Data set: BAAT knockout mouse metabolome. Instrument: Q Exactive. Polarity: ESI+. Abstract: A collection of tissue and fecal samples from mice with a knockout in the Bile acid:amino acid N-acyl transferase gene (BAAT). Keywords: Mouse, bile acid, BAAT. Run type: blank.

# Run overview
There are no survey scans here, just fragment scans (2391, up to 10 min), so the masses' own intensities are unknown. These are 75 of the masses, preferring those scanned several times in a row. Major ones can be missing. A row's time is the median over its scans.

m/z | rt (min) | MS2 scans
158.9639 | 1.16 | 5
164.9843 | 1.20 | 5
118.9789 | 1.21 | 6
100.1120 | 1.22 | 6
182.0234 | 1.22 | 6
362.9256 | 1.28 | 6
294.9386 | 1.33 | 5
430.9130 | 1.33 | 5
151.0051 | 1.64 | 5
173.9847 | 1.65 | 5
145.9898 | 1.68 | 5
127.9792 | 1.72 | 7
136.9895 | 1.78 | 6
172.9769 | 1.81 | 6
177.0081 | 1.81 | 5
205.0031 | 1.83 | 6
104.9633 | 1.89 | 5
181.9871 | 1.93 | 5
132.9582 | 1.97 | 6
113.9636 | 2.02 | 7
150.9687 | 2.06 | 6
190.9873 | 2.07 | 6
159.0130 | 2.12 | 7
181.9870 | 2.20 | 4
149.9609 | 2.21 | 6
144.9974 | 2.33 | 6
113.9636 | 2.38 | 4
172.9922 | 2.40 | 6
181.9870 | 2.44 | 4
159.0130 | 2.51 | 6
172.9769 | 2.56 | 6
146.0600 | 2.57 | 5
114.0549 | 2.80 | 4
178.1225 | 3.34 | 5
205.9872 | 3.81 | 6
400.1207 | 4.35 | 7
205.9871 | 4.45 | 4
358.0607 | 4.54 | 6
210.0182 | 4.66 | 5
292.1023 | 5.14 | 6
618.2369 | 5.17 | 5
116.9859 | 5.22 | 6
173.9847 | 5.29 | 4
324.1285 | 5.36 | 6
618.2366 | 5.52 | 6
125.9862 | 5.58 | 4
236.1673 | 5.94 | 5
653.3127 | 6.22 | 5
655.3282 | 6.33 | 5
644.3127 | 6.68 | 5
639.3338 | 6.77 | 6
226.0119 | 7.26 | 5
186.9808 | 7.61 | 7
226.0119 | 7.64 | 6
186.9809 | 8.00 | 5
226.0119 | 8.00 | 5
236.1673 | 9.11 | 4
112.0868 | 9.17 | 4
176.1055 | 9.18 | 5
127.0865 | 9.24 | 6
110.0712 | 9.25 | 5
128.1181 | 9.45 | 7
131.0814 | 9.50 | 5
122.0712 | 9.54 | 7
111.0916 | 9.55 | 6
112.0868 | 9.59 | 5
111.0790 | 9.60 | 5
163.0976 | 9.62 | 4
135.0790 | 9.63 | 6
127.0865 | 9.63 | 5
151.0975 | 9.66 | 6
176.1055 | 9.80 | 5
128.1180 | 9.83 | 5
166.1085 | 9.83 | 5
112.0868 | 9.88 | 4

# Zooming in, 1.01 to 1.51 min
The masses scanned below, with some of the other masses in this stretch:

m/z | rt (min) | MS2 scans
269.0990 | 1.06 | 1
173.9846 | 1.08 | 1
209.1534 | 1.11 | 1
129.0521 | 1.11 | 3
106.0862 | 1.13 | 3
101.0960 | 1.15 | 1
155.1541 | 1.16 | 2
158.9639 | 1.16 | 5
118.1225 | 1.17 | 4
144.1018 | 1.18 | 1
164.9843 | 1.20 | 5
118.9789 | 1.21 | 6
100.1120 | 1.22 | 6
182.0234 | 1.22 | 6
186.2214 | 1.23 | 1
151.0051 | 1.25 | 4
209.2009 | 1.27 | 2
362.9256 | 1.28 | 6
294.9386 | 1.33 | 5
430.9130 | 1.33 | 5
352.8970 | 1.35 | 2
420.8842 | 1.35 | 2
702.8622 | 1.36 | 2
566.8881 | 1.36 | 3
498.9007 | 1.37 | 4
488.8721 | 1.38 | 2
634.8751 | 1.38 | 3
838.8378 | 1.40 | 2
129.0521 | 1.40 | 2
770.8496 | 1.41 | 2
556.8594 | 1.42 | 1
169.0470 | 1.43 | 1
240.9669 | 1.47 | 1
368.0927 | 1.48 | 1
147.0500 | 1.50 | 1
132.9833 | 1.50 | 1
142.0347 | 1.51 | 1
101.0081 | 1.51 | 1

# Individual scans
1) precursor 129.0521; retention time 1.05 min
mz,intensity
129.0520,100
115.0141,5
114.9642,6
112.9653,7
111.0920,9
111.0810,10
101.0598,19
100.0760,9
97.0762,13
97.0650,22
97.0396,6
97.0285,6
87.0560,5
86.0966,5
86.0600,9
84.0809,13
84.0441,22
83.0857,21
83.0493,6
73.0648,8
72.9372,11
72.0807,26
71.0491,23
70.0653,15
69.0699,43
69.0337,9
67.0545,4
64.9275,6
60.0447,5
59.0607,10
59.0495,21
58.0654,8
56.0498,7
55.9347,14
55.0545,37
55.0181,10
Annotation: By mass alone: 97.0396 C4H5N2O+, 84.0441 C4H6NO+, 73.0648 C4H9O+, 60.0447 C2H6NO+, 59.0607 C2H7N2+, 59.0495 C3H7O+, 56.0498 C3H6N+, 55.0181 C3H3O+.

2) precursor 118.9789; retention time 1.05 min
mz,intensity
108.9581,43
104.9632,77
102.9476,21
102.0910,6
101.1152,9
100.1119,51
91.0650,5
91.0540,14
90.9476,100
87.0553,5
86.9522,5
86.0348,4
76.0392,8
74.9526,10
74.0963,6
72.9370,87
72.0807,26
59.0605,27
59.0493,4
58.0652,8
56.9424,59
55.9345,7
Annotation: Reads as inorganic or metal-containing ion. Confidence 0.80.

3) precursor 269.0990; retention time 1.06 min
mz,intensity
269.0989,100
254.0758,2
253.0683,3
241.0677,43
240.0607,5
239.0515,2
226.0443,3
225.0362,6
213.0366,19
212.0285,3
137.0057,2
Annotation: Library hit: 2,4-Diethyl-thioxanthen-9-one; C17H16OS; [M+H]+; CCc1cc(CC)c2sc3ccccc3c(=O)c2c1.
Assigned peaks:
269.0989 precursor
253.0683 C16H13OS+ (loss of CH4)
241.0677 C15H13OS+ (loss of C2H4)
240.0607 C15H12OS+•
239.0515 C15H11OS+ (loss of C2H6)
225.0362 C14H9OS+ (loss of C3H8)
213.0366 C13H9OS+ (loss of C4H8)
137.0057 C7H5OS+ (loss of C10H12)

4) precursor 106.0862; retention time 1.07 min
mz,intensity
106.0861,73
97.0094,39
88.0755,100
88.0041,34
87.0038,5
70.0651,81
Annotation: Likely Diethanolamine, OCCNCCO (C4H11NO2, [M+H]+). Confidence 0.88. Class: Organonitrogen compounds.
Assigned peaks:
106.0861 precursor
88.0755 C4H10NO+ (loss of H2O)
70.0651 C4H8N+ (loss of 2 H2O)
Candidates for C4H11NO2 [M+H]+, with the chance of each:
Diethanolamine, OCCNCCO, p=0.88
other, p=0.12

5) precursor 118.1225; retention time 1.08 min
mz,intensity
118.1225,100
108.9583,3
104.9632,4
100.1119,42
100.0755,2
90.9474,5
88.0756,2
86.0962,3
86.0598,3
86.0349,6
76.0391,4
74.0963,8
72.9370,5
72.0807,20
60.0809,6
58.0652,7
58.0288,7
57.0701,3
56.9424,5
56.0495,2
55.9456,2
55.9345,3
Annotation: [M+H]+ of C6H15NO; best candidate, uncertain: N,N-Diethylethanolamine, CCN(CC)CCO. Confidence 0.65. Class: Organonitrogen compounds.
Assigned peaks:
118.1225 precursor
100.1119 C6H14N+ (loss of H2O)
88.0756 C4H10NO+ (loss of C2H6)
86.0962 C5H12N+ (loss of CH4O)
74.0963 C4H12N+ (loss of C2H4O)
72.0807 C4H10N+ (loss of C2H6O)
60.0809 C3H10N+ (loss of C3H6O)
58.0652 C3H8N+ (loss of C3H8O)
57.0701 C4H9+ (loss of C2H7NO)
56.0495 C3H6N+
Candidates for C6H15NO [M+H]+, with the chance of each:
N,N-Diethylethanolamine, CCN(CC)CCO, p=0.65
other, p=0.35

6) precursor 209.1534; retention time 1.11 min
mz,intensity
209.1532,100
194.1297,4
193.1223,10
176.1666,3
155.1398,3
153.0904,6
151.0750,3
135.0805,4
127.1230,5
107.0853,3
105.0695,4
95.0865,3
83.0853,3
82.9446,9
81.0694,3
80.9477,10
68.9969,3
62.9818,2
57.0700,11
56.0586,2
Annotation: Composition C13H21O2+; not identified further. Confidence 0.94.
Assigned peaks:
209.1532 precursor
194.1297 C12H18O2+•
193.1223 C12H17O2+ (loss of CH4)
153.0904 C9H13O2+ (loss of C4H8)
151.0750 C9H11O2+ (loss of C4H10)
135.0805 C9H11O+ (loss of C4H10O)
107.0853 C8H11+ (loss of C5H10O2)
105.0695 C8H9+ (loss of C5H12O2)
83.0853 C6H11+ (loss of C7H10O2)
81.0694 C6H9+ (loss of C7H12O2)
68.9969 C3HO2+ (loss of C10H20)
57.0700 C4H9+ (loss of C9H12O2)

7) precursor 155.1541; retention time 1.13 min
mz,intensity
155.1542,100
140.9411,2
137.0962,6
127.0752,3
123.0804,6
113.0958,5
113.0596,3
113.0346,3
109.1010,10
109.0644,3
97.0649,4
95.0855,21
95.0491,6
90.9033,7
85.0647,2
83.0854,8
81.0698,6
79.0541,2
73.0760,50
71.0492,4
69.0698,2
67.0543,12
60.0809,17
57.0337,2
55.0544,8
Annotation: Composition C9H19N2+; not identified further. Confidence 0.99. Class: Organonitrogen compounds.
Assigned peaks:
155.1542 precursor
109.1010 C8H13+ (loss of CH6N2)
95.0855 C7H11+ (loss of C2H8N2)
83.0854 C6H11+ (loss of C3H8N2)
81.0698 C6H9+ (loss of C3H10N2)
79.0541 C6H7+
73.0760 C3H9N2+ (loss of C6H10)
69.0698 C5H9+ (loss of C4H10N2)
67.0543 C5H7+ (loss of C4H12N2)
60.0809 C3H10N+ (loss of C6H9N)
55.0544 C4H7+ (loss of C5H12N2)

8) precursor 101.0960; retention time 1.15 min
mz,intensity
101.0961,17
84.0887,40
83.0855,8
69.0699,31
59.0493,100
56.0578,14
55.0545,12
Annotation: Composition C6H13O+; not identified further. Confidence 1.00. Class: Organooxygen compounds.
Assigned peaks:
101.0961 precursor
83.0855 C6H11+ (loss of H2O)
69.0699 C5H9+ (loss of CH4O)
59.0493 C3H7O+ (loss of C3H6)
55.0545 C4H7+ (loss of C2H6O)

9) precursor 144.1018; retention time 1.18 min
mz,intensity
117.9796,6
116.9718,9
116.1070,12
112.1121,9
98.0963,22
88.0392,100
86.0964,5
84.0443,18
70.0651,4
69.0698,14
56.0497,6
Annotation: Composition C7H14NO2+; not identified further. Confidence 0.98.
Assigned peaks:
116.1070 C6H14NO+ (loss of CO)
98.0963 C6H12N+ (loss of CH2O2)
88.0392 C3H6NO2+ (loss of C4H8)
86.0964 C5H12N+ (loss of C2H2O2)
84.0443 C4H6NO+ (loss of C3H8O)
70.0651 C4H8N+ (loss of C3H6O2)
69.0698 C5H9+ (loss of C2H5NO2)
56.0497 C3H6N+ (loss of C4H8O2)

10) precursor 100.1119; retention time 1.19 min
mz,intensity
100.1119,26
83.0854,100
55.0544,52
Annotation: Composition C6H14N+; not identified further. Confidence 1.00.
Assigned peaks:
100.1119 precursor
83.0854 C6H11+ (loss of NH3)
55.0544 C4H7+ (loss of C2H7N)

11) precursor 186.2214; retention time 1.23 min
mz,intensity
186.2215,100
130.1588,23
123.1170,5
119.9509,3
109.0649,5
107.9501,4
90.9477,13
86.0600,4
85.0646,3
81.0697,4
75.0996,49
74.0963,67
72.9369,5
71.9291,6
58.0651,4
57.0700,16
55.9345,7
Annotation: Composition C12H28N+; not identified further. Confidence 1.00. Class: Organonitrogen compounds.
Assigned peaks:
186.2215 precursor
130.1588 C8H20N+ (loss of C4H8)
74.0963 C4H12N+ (loss of C8H16)
58.0651 C3H8N+ (loss of C9H20)
57.0700 C4H9+ (loss of C8H19N)

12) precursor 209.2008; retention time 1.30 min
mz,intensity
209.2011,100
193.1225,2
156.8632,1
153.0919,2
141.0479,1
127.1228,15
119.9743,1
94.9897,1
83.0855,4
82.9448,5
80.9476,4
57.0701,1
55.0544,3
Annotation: Tentative composition C13H25N2+. The call may need more than this one scan. Confidence 0.84.
Assigned peaks:
209.2011 precursor
127.1228 C7H15N2+ (loss of C6H10)
83.0855 C6H11+ (loss of C7H14N2)
57.0701 C4H9+ (loss of C9H16N2)
55.0544 C4H7+ (loss of C9H18N2)

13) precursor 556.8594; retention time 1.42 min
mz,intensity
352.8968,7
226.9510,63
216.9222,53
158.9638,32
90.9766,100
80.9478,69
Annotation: Reads as inorganic or metal-containing ion. Confidence 0.80.

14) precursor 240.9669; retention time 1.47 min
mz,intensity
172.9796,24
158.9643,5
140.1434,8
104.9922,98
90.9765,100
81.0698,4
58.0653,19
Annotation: Probably not a sample metabolite as such: salt cluster ion, C4H5O6Na4+. Confidence 0.97.

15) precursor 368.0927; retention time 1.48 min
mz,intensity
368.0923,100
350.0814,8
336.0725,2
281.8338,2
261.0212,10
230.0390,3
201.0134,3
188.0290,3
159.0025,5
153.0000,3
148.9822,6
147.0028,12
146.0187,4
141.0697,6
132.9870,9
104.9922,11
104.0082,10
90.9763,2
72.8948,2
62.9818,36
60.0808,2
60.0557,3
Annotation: Precursor loses H2O to 350.0814. By mass alone: 141.0697 C11H9+, 60.0808 C3H10N+.

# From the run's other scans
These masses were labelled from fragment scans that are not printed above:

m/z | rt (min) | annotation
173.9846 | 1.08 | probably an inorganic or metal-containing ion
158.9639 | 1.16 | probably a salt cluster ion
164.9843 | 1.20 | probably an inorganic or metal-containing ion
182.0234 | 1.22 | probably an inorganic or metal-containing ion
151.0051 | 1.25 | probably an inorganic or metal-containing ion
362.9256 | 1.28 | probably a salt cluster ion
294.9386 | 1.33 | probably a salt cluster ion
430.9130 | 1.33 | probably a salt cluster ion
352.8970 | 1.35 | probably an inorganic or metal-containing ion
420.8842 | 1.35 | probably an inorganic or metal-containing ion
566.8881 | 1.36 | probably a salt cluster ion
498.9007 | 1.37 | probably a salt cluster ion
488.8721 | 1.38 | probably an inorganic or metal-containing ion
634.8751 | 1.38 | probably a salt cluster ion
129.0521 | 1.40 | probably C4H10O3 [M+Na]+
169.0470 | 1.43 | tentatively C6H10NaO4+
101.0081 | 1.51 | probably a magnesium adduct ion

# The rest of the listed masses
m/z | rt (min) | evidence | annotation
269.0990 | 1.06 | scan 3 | putatively 2,4-Diethyl-thioxanthen-9-one, C17H16OS [M+H]+, usually a lab contaminant
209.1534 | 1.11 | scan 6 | C13H21O2+
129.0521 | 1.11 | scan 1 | unknown
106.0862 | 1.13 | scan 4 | likely Diethanolamine, C4H11NO2 [M+H]+, usually a lab contaminant
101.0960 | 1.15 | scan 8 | C6H13O+
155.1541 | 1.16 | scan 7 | C9H19N2+
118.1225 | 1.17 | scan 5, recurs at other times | tentatively N,N-Diethylethanolamine, C6H15NO [M+H]+, usually a lab contaminant (perhaps background, or a peak's tail)
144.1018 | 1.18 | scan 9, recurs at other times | C7H14NO2+ (perhaps background, or a peak's tail)
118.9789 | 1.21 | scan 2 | probably an inorganic or metal-containing ion
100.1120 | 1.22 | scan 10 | C6H14N+
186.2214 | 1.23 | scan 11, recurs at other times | C12H28N+ (perhaps background, or a peak's tail)
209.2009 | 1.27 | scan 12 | tentatively C13H25N2+
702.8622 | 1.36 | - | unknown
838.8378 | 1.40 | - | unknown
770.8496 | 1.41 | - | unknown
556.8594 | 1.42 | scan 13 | probably an inorganic or metal-containing ion
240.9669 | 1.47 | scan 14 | probably a salt cluster ion
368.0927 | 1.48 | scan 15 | unknown
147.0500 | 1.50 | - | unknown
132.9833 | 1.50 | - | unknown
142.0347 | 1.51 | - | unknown